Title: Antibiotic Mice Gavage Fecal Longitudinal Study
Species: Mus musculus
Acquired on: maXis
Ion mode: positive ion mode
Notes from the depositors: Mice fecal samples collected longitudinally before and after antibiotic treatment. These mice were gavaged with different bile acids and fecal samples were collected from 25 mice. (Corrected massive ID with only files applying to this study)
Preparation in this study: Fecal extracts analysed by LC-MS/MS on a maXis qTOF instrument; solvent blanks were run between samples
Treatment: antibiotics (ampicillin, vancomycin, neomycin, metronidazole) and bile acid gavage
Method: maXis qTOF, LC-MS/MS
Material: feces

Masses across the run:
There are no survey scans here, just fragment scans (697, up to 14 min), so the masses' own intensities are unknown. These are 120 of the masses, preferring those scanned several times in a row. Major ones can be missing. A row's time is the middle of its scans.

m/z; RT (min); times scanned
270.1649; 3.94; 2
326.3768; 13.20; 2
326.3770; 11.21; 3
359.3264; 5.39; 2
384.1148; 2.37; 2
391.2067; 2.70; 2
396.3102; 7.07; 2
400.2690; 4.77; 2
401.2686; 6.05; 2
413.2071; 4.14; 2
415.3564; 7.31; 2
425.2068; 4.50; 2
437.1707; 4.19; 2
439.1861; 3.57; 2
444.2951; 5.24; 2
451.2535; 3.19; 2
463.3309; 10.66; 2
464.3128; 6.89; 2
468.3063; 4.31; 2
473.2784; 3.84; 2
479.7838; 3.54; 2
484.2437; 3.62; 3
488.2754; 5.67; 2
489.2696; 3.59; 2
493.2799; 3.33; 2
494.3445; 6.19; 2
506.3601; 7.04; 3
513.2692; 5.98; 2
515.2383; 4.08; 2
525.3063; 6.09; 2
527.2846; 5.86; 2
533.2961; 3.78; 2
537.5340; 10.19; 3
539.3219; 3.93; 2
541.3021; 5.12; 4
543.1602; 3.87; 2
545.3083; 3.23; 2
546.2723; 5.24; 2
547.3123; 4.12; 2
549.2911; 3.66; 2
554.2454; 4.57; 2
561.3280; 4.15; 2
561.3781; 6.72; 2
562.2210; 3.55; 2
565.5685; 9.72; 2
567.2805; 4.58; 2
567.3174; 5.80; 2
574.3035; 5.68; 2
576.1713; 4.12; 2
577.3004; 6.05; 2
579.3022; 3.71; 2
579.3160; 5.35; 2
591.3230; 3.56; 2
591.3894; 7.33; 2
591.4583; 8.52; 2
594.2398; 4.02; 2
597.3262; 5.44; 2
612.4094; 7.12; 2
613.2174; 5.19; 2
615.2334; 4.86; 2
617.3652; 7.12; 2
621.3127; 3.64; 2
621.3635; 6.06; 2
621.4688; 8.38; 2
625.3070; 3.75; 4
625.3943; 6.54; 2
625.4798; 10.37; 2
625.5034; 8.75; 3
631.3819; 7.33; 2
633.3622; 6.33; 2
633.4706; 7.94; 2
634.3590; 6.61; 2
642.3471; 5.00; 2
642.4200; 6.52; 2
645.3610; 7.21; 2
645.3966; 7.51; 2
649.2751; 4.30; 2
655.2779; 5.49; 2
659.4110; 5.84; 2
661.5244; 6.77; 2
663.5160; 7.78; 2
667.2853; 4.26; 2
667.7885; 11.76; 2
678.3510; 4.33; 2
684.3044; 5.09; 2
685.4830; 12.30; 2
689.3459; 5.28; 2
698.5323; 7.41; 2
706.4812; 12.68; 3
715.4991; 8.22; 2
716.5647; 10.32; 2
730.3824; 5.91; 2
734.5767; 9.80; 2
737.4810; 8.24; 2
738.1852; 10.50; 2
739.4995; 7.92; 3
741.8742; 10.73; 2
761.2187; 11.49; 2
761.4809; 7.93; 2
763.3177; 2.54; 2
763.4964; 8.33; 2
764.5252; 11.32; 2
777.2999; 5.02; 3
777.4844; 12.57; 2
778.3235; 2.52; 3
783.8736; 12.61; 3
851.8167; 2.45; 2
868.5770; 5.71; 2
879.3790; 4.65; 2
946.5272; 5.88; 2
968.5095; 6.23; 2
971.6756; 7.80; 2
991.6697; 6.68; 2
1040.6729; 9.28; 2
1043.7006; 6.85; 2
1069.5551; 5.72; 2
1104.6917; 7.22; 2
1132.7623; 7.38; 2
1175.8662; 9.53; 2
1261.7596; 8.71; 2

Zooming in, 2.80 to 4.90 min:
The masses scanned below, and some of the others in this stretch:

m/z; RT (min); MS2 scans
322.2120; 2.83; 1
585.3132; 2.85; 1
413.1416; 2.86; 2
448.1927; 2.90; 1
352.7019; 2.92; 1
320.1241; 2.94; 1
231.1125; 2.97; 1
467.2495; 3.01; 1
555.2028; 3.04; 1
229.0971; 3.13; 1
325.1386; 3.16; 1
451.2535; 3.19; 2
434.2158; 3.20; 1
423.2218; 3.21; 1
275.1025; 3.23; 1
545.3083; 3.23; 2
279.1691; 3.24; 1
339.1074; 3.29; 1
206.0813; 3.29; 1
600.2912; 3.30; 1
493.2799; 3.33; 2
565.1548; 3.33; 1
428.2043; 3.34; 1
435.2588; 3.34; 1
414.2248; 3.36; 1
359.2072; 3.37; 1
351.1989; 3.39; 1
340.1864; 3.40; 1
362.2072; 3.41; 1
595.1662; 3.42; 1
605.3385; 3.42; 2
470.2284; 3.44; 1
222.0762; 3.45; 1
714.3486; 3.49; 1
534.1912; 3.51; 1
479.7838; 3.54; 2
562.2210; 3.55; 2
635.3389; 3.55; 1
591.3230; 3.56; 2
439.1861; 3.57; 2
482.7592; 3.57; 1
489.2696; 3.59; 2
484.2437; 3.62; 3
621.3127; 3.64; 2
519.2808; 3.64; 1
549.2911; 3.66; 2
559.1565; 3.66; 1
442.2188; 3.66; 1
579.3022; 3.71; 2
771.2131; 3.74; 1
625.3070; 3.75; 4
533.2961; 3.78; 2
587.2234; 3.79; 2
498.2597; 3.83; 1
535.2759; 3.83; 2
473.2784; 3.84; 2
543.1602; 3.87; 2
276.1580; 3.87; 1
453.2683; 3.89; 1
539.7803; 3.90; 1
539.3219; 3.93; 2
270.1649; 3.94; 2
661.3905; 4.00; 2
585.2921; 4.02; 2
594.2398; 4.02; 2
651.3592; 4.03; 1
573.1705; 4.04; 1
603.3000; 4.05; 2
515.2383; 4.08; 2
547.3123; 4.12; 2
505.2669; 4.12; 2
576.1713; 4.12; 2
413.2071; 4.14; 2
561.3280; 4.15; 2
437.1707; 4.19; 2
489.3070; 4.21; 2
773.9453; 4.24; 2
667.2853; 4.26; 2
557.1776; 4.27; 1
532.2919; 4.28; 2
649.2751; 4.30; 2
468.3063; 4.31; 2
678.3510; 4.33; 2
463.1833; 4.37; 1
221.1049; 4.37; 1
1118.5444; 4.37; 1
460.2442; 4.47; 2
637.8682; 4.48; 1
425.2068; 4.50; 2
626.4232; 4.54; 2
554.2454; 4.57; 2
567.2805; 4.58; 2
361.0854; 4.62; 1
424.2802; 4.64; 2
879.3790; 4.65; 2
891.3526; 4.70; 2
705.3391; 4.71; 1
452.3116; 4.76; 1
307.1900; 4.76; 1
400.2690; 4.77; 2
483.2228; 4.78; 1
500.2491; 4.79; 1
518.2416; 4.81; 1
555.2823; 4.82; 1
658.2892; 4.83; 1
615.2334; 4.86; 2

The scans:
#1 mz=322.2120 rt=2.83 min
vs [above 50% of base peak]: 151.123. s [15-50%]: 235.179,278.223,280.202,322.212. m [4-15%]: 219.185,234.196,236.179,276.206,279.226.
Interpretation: Mass differences fit C2H2O to 280.202, CO2 to 278.223. By mass alone: 151.123 C9H15N2+. Formula: undetermined. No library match.

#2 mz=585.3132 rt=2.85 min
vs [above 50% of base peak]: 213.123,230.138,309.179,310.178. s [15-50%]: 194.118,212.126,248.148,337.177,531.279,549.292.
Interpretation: C27H45N4O10+; most likely C27H44N4O10 as [M+H]+. No structure assigned. (p = 0.84).
Peak assignments:
- 194.118 = C11H16NO2+
- 212.126 = C9H16N4O2+•
- 213.123 = C10H17N2O3+
- 230.138 = C11H20NO4+
- 337.177 = C17H25N2O5+
- 531.279 = C24H41N3O10+•
- 549.292 = C27H41N4O8+ (2 H2O lost)
Chance of each structure for C27H44N4O10 [M+H]+:
- CC(C)CC(NCC(=O)C(O)C(O)C(O)CO)C(=O)N1CCCC1C(=O)N1CCCC1C(=O)N1CCCC1C(=O)O (in silico), p=11%
- CCC(C)C(NCC(=O)C(O)C(O)C(O)CO)C(=O)N1CCCC1C(=O)N1CCCC1C(=O)N1CCCC1C(=O)O (in silico), p=3%
- none of these, p=86%

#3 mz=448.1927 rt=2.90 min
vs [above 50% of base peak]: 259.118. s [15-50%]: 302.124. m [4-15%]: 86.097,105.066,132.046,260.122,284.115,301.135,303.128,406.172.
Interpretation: [M+H]+ of C19H25N7O6; best candidate, uncertain: NC1=NC2NCC(CNc3ccc(C(=O)NC(CCC(=O)O)C(=O)O)cc3)NC2C(=O)N1. (p = 0.55).
Peak assignments:
- 86.097 = C5H12N+
- 105.066 = C3H9N2O2+
- 284.115 = C14H14N5O2+
- 302.124 = C14H16N5O3+
- 406.172 = C18H24N5O6+ (CH2N2 lost)
Chance of each structure for C19H25N7O6 [M+H]+:
- NC1=NC2NCC(CNc3ccc(C(=O)NC(CCC(=O)O)C(=O)O)cc3)NC2C(=O)N1, p=55%
- none of these, p=45%

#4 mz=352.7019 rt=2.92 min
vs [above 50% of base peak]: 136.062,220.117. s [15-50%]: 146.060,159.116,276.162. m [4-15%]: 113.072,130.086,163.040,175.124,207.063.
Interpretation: By mass alone: 130.086 C6H12NO2+. Formula: undetermined. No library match.

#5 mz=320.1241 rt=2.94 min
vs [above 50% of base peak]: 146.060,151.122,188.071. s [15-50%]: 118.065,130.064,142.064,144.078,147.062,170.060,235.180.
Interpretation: C15H18N3O5+; most likely C15H17N3O5 as [M+H]+. No structure assigned. (p = 0.80).
Peak assignments:
- 118.065 = C8H8N+
- 146.060 = C9H8NO+
- 151.122 = C9H15N2+
- 170.060 = C11H8NO+
- 188.071 = C11H10NO2+
Chance of each structure for C15H17N3O5 [M+H]+:
- NC(CC(=O)NC(Cc1c[nH]c2ccccc12)C(=O)O)C(=O)O, p=19%
- O=C(CCC(=O)NC(Cc1c[nH]c2ccccc12)C(=O)O)NO, p=19%
- aspartyltryptophan, NC(CC(=O)O)C(=O)NC(Cc1c[nH]c2ccccc12)C(=O)O, p=9%
- CC(NC(=O)NC(Cc1c[nH]c2ccccc12)C(=O)O)C(=O)O, p=4%
- Tryptophyl-Aspartate, NC(Cc1c[nH]c2ccccc12)C(=O)NC(CC(=O)O)C(=O)O, p=4%
- none of these, p=45%

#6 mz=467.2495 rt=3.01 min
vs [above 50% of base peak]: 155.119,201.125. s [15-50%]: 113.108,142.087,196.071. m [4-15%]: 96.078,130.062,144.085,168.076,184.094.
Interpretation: By mass alone: 142.087 C7H12NO2+. Formula: undetermined. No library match.

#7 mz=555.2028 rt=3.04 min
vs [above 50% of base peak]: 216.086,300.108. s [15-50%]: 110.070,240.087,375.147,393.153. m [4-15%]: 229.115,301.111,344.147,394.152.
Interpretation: Formula: undetermined. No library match.

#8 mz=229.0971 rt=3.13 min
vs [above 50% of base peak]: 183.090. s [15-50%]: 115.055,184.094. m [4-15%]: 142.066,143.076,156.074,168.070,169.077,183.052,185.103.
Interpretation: Composition C13H13N2O2+; not identified further. This scan alone may not settle the call.

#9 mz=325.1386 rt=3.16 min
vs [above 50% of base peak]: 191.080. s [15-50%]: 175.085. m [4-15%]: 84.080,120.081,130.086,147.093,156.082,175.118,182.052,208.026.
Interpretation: Ion formula probably C15H21N2O6+.

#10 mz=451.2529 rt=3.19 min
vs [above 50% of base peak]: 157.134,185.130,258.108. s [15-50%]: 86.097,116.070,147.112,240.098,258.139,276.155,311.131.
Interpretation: By mass alone: 157.134 C8H17N2O+. Formula: undetermined. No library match.

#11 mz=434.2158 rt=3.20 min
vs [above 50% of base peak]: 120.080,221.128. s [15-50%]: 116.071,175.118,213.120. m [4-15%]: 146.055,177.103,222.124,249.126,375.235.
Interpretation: By mass alone: 116.071 C5H10NO2+. Formula: undetermined. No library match.

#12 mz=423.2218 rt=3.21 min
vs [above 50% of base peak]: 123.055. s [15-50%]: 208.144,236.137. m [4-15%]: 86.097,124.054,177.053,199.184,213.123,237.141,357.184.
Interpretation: By mass alone: 123.055 C6H7N2O+, 86.097 C5H12N+. Formula: undetermined. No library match.

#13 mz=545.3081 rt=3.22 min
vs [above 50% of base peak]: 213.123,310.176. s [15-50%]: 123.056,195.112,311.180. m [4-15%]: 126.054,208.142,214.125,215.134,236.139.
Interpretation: C27H41N6O6+; most likely C27H40N6O6 as [M+H]+. No structure assigned. (p = 0.77).
Peak assignments:
- 123.056 = C6H7N2O+
- 126.054 = C6H8NO2+
- 195.112 = C8H13N5O+•
- 213.123 = C10H17N2O3+
- 236.139 = C12H18N3O2+
- 310.176 = C15H24N3O4+

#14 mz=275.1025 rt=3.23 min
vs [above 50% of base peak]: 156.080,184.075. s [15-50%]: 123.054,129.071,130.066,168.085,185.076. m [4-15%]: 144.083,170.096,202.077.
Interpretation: Formula: undetermined. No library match.

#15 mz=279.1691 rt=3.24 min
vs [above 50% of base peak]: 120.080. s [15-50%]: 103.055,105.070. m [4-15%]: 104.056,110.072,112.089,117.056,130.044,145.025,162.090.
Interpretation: Composition C15H23N2O3+; not identified further. This scan alone may not settle the call.

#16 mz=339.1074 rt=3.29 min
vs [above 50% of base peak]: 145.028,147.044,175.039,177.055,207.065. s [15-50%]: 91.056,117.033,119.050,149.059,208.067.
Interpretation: C16H19O8+; most likely C16H18O8 as [M+H]+. No structure assigned. (p = 0.78). Class: Cinnamic acids and derivatives.
Peak assignments:
- 117.033 = C8H5O+
- 119.050 = C8H7O+
- 145.028 = C9H5O2+
- 147.044 = C9H7O2+
- 149.059 = C9H9O2+
- 175.039 = C10H7O3+
- 177.055 = C10H9O3+
- 207.065 = C11H11O4+
Chance of each structure for C16H18O8 [M+H]+:
- COc1cc(C=CC(=O)OCC2OC(=O)CC2O)cc(OC)c1O (in silico), p=18%
- none of these, p=82%

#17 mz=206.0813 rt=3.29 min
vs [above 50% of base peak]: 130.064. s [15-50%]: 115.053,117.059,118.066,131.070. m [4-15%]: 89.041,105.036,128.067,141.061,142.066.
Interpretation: Likely Indolelactic acid, O=C(O)C(O)Cc1c[nH]c2ccccc12 (C11H11NO3, [M+H]+). This scan alone may not settle the call. (p = 0.84).
Peak assignments:
- 115.053 = C9H7+ (C2H5NO3 lost)
- 118.066 = C8H8N+ (*c1c[nH]c2ccccc12)
- 130.064 = C9H8N+ indolylmethyl (quinolinium)
- 142.066 = C10H8N+ (CH2O2 + H2O lost)
Chance of each structure for C11H11NO3 [M+H]+:
- Indolelactic acid, O=C(O)C(O)Cc1c[nH]c2ccccc12, p=84%
- none of these, p=16%

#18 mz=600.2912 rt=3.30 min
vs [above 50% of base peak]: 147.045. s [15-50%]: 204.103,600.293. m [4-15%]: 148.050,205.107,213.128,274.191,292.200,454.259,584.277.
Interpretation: Ion formula probably C31H42N3O9+. (p = 0.62).
Peak assignments:
- 147.045 = C9H7O2+
- 204.103 = C12H14NO2+
- 213.128 = C15H17O+
- 274.191 = C16H24N3O+
- 454.259 = C27H36NO5+
- 600.293 = precursor

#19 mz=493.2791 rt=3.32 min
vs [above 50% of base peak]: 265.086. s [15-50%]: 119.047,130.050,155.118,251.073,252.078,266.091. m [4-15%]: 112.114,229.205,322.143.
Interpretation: [M+H]+ of C28H36N4O4; a weak lead is O=C1C2c3cc(ccc3OC2c2ccc(O)cc2)C2CC(O)=NCCCN1CCCCNCCCN2 or something close to it. This scan alone may not settle the call. (p = 0.51).
Peak assignments:
- 119.047 = C6H5N3+•
- 130.050 = C5H8NO3+
- 155.118 = C8H15N2O+
- 252.078 = C16H12O3+•
- 265.086 = C17H13O3+
- 322.143 = C20H20NO3+
Chance of each structure for C28H36N4O4 [M+H]+:
- O=C1C2c3cc(ccc3OC2c2ccc(O)cc2)C2CC(O)=NCCCN1CCCCNCCCN2, p=30%
- O=C1CC2NCCCCNCCCN(CCCN1)C(=O)C1c3cc2ccc3OC1c1ccc(O)cc1, p=7%
- O=C1CC2NCCCNCCCCN(CCCN1)C(=O)C=Cc1ccc(O)c(c1)Oc1ccc2cc1, p=6%
- O=C1CC2NCCCNCCCCN(CCCN1)C(=O)C1c3c(cccc32)OC1c1ccc(O)cc1, p=5%
- none of these, p=52%

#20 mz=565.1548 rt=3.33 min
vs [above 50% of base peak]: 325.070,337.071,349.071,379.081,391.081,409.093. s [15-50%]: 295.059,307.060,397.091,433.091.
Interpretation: Composition C26H29O14+; not identified further.

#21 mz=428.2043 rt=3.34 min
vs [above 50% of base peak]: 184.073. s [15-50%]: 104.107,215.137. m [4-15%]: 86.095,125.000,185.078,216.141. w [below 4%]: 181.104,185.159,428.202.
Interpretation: Probably LPC 9:1;O2, C17H34NO9P, as [M+H]+. (p = 0.75).
Peak assignments:
- 104.107 = C5H14NO+
- 125.000 = C2H6O4P+
- 184.073 = C5H15NO4P+
- 428.202 = precursor

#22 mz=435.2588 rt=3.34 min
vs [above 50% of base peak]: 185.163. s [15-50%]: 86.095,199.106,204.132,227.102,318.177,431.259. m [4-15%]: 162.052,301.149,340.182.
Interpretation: Ion formula probably C22H35N4O5+. This spectrum alone may not be enough to confirm it.

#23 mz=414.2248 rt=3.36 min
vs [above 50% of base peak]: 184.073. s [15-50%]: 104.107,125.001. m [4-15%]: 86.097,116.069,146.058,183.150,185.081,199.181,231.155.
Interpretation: A weak lead: LPC 9:0;O, C17H36NO8P, [M+H]+. (p = 0.58).
Peak assignments:
- 86.097 = C5H12N+
- 104.107 = C5H14NO+
- 125.001 = C2H6O4P+
- 184.073 = C5H15NO4P+
- 185.081 = C9H13O4+

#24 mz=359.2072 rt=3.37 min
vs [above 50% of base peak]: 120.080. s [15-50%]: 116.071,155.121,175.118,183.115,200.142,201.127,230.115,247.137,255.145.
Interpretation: By mass alone: 120.080 C8H10N+, 116.071 C5H10NO2+. Possible markers: 120.080 (phenylalanine immonium). Formula: undetermined. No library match.

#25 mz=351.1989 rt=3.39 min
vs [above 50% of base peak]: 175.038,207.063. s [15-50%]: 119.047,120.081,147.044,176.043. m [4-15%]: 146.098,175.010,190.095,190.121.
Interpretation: By mass alone: 120.081 C8H10N+. Possible markers: 120.081 (phenylalanine immonium). Formula: undetermined. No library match.

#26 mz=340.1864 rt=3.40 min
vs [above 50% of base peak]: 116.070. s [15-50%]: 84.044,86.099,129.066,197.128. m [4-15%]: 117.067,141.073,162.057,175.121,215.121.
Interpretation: C16H26N3O5+; most likely C16H25N3O5 as [M+H]+. No structure assigned. (p = 0.78).
Peak assignments:
- 84.044 = C4H6NO+
- 116.070 = C5H10NO2+
- 129.066 = C5H9N2O2+
- 197.128 = C10H17N2O2+
Chance of each structure for C16H25N3O5 [M+H]+:
- CC(C)CC(NC(=O)C1CCC(=O)N1)C(=O)N1CCCC1C(=O)O, p=21%
- CCC(C)C(NC(=O)C1CCC(=O)N1)C(=O)N1CCCC1C(=O)O, p=18%
- CCCCC(NC(=O)C1CCC(=O)N1)C(=O)N1CCCC1C(=O)O, p=3%
- none of these, p=58%

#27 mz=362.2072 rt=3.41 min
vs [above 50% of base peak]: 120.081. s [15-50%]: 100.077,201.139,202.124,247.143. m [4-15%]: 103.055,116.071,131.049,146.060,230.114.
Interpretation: [M+H]+ of C19H27N3O4; a weak lead is Val-Phe-Pro, CC(C)C(N)C(=O)NC(Cc1ccccc1)C(=O)N1CCCC1C(=O)O or something close to it. (p = 0.52).
Peak assignments:
- 100.077 = C5H10NO+
- 116.071 = C5H10NO2+
- 120.081 = C8H10N+
- 131.049 = C9H7O+
- 146.060 = C9H8NO+
- 201.139 = C13H17N2+
- 202.124 = C13H16NO+
- 230.114 = C9H16N3O4+
- 247.143 = C14H19N2O2+
Chance of each structure for C19H27N3O4 [M+H]+:
- Val-Phe-Pro, CC(C)C(N)C(=O)NC(Cc1ccccc1)C(=O)N1CCCC1C(=O)O, p=7%
- Phe-Val-Pro, CC(C)C(NC(=O)C(N)Cc1ccccc1)C(=O)N1CCCC1C(=O)O, p=5%
- none of these, p=88%

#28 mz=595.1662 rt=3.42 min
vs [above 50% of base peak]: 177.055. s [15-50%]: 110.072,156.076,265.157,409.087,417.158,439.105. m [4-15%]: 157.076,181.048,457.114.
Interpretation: By mass alone: 110.072 C5H8N3+. Possible markers: 110.072 (histidine immonium). Formula: undetermined. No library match.

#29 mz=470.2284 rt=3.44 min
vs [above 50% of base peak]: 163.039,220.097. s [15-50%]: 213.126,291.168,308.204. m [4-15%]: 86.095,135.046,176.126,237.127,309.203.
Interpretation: [M+H]+ of C25H31N3O6; best candidate, uncertain: Di-caffeoyl-spermidine, O=C(C=Cc1ccc(O)c(O)c1)NCCCCNCCCNC(=O)C=Cc1ccc(O)c(O)c1. (p = 0.55).
Peak assignments:
- 86.095 = C5H12N+
- 163.039 = C9H7O3+
- 213.126 = C13H15N3+•
- 220.097 = C12H14NO3+
- 237.127 = C17H17O+
Chance of each structure for C25H31N3O6 [M+H]+:
- Di-caffeoyl-spermidine, O=C(C=Cc1ccc(O)c(O)c1)NCCCCNCCCNC(=O)C=Cc1ccc(O)c(O)c1, p=55%
- NCCCN(CCCCNC(=O)C=Cc1ccc(O)c(O)c1)C(=O)C=Cc1ccc(O)c(O)c1, p=8%
- NCCCCN(CCCNC(=O)C=Cc1ccc(O)c(O)c1)C(=O)C=Cc1ccc(O)c(O)c1, p=5%
- COc1cc(C=CC(=O)NCCCNCCCNC(=O)C=Cc2ccc(O)c(O)c2)ccc1O (in silico), p=3%
- CN(CCCNC(=O)C=Cc1ccc(O)c(O)c1)CCCNC(=O)C=Cc1ccc(O)c(O)c1 (in silico), p=3%
- none of these, p=26%

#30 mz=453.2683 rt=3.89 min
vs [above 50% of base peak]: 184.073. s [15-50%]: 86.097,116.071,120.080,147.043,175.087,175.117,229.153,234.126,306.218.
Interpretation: By mass alone: 116.071 C5H10NO2+. Formula: undetermined. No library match.

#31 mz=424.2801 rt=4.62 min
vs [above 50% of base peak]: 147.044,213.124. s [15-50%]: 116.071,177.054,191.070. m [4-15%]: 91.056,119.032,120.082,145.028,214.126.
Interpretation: Ion formula probably C22H38N3O5+. (p = 0.53).
Peak assignments:
- 116.071 = C5H10NO2+
- 145.028 = C9H5O2+
- 147.044 = C9H7O2+
- 177.054 = C10H9O3+
- 191.070 = C11H11O3+
- 213.124 = C10H17N2O3+

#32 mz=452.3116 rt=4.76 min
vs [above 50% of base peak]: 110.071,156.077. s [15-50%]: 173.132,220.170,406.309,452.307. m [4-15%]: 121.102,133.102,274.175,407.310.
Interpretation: C24H42N3O5+; most likely C24H41N3O5 as [M+H]+. No structure assigned. (p = 0.77).
Peak assignments:
- 110.071 = C5H8N3+
- 121.102 = C9H13+
- 133.102 = C10H13+
- 156.077 = C6H10N3O2+
- 173.132 = C13H17+
- 220.170 = C14H22NO+
- 274.175 = C12H24N3O4+
- 452.307 = precursor
Chance of each structure for C24H41N3O5 [M+H]+:
- O=C(O)CCCCCCCCCCCCCCCCC(=O)NC(Cc1cnc[nH]1)C(=O)O (in silico), p=10%
- none of these, p=90%

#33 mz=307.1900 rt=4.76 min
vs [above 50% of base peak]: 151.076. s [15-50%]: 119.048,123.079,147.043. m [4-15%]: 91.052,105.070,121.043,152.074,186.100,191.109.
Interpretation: C18H27O4+; most likely C18H26O4 as [M+H]+. No structure assigned. (p = 0.76).
Peak assignments:
- 105.070 = C8H9+
- 151.076 = C9H11O2+

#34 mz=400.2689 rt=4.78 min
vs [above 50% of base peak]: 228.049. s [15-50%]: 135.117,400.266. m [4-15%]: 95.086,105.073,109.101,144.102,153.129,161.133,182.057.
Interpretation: Ion formula probably C21H38NO6+. This scan alone may not settle the call. Some main peaks are unassigned, so the spectrum may be mixed.

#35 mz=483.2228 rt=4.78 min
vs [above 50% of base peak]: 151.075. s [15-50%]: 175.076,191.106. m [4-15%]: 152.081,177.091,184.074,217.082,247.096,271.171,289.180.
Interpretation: Ion formula probably C24H35O10+. This ion alone may not settle the call. (p = 0.77).
Peak assignments:
- 151.075 = C9H11O2+
- 175.076 = C11H11O2+
- 177.091 = C11H13O2+
- 247.096 = C14H15O4+
- 289.180 = C18H25O3+

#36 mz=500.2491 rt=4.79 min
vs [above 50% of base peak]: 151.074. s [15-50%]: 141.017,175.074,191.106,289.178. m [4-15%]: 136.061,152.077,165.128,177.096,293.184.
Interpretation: Composition C24H38NO10+; not identified further. This scan alone may not settle the call.

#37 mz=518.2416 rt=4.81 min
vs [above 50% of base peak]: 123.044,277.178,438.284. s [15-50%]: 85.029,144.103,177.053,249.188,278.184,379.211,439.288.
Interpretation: Mass differences fit SO3 to 438.284. By mass alone: 123.044 C7H7O2+, 85.029 C4H5O2+. Formula: undetermined. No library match.

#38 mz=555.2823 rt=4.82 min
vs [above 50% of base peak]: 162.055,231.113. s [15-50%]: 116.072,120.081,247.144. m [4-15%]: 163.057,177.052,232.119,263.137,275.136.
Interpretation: C29H39N4O7+; most likely C29H38N4O7 as [M+H]+. No structure assigned. (p = 0.83).
Peak assignments:
- 120.081 = C8H10N+
- 162.055 = C9H8NO2+
- 231.113 = C13H15N2O2+
- 247.144 = C14H19N2O2+
- 275.136 = C10H19N4O5+
Chance of each structure for C29H38N4O7 [M+H]+:
- CC(C)CC(N)C(=O)NC(C(=O)NC(Cc1ccccc1)C(=O)N1CCCC1C(=O)O)C(O)c1ccc(O)cc1 (in silico), p=14%
- CC(C)CC(NC(=O)C(N)C(O)c1ccc(O)cc1)C(=O)NC(Cc1ccccc1)C(=O)N1CCCC1C(=O)O (in silico), p=3%
- none of these, p=83%

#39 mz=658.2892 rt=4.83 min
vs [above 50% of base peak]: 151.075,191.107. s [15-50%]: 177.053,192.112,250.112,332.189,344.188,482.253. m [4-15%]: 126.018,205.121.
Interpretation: By mass alone: 126.018 C5H4NO3+. Formula: undetermined. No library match.

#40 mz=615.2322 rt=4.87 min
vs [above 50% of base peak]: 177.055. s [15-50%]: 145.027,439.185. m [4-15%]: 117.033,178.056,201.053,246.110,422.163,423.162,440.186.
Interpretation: Ion formula probably C34H35N2O9+. (p = 0.66).
Peak assignments:
- 117.033 = C8H5O+
- 177.055 = C10H9O3+
- 439.185 = C24H27N2O6+

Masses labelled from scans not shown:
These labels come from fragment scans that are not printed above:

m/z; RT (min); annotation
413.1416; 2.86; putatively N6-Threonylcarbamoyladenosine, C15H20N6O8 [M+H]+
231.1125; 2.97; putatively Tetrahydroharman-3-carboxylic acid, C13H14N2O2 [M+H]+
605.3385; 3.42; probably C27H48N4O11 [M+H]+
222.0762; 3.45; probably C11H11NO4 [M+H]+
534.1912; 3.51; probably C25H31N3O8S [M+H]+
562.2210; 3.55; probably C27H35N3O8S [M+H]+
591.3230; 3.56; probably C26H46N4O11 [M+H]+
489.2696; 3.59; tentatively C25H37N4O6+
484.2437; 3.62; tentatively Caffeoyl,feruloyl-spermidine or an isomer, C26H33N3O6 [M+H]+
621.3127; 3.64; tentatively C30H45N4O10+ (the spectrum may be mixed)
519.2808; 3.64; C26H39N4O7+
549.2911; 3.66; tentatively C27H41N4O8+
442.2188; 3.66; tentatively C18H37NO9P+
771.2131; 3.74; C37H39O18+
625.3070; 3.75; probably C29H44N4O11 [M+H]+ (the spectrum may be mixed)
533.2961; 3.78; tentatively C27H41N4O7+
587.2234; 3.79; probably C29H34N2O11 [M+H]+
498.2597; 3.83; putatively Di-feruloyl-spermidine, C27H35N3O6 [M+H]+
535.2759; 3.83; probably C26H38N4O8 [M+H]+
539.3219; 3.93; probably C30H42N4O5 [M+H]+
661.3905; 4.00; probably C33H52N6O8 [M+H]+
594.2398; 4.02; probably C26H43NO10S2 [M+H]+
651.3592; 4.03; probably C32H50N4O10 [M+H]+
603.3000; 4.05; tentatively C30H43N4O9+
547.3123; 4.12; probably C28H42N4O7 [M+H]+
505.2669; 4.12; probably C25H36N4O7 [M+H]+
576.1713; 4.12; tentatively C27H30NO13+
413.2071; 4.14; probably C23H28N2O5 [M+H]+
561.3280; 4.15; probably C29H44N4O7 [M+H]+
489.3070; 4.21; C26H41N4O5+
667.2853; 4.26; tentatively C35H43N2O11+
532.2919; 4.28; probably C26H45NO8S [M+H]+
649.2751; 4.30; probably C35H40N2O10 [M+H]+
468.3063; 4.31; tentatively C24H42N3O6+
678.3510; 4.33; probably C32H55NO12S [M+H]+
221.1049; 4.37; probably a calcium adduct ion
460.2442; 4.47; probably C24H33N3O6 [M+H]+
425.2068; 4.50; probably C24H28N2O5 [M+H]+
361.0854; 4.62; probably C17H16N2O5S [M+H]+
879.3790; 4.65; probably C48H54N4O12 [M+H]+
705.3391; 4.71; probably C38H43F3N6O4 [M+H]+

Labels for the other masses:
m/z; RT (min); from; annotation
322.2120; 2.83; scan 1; unknown
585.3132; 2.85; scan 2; probably C27H44N4O10 [M+H]+
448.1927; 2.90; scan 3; tentatively NC1=NC2NCC(CNc3ccc(C(=O)NC(CCC(=O)O)C(=O)O)cc3)NC2C(=O)N1, C19H25N7O6 [M+H]+
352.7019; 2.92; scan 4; unknown
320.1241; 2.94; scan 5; probably C15H17N3O5 [M+H]+
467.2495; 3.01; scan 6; unknown
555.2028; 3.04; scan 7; unknown
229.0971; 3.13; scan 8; probably C13H13N2O2+
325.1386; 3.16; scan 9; tentatively C15H21N2O6+
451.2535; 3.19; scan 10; unknown
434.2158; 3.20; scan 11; unknown
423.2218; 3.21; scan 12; unknown
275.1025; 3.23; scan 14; unknown
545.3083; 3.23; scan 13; probably C27H40N6O6 [M+H]+
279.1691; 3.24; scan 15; probably C15H23N2O3+
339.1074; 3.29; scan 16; probably C16H18O8 [M+H]+
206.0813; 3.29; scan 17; likely Indolelactic acid, C11H11NO3 [M+H]+
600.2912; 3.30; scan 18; tentatively C31H42N3O9+
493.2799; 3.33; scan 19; tentatively O=C1C2c3cc(ccc3OC2c2ccc(O)cc2)C2CC(O)=NCCCN1CCCCNCCCN2 or an isomer, C28H36N4O4 [M+H]+
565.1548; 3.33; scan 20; probably C26H29O14+
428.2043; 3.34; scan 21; likely LPC 9:1;O2, C17H34NO9P [M+H]+
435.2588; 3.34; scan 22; tentatively C22H35N4O5+
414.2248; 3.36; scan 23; tentatively LPC 9:0;O, C17H36NO8P [M+H]+
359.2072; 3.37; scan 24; unknown
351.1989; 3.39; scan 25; unknown
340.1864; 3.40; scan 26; probably C16H25N3O5 [M+H]+
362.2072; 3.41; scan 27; tentatively Val-Phe-Pro or an isomer, C19H27N3O4 [M+H]+
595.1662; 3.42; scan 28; unknown
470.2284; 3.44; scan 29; tentatively Di-caffeoyl-spermidine, C25H31N3O6 [M+H]+
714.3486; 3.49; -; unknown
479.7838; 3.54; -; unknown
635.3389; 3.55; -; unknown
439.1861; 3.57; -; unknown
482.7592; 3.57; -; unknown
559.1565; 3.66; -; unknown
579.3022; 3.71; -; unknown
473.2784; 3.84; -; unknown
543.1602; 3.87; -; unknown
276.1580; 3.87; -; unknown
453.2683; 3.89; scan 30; unknown
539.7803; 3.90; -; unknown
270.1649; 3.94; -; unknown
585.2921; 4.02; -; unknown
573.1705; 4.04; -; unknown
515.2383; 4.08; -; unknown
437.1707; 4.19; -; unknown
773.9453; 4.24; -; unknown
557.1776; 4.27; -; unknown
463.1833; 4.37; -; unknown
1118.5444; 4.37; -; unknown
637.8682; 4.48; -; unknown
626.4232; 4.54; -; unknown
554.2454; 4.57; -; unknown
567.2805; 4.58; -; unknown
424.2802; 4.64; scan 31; tentatively C22H38N3O5+
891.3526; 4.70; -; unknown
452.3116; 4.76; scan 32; probably C24H41N3O5 [M+H]+
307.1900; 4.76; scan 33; probably C18H26O4 [M+H]+
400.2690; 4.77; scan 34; tentatively C21H38NO6+ (the spectrum may be mixed)
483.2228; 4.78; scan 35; tentatively C24H35O10+
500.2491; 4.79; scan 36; probably C24H38NO10+
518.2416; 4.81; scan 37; unknown
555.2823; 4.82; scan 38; probably C29H38N4O7 [M+H]+
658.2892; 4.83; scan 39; unknown
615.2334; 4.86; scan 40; tentatively C34H35N2O9+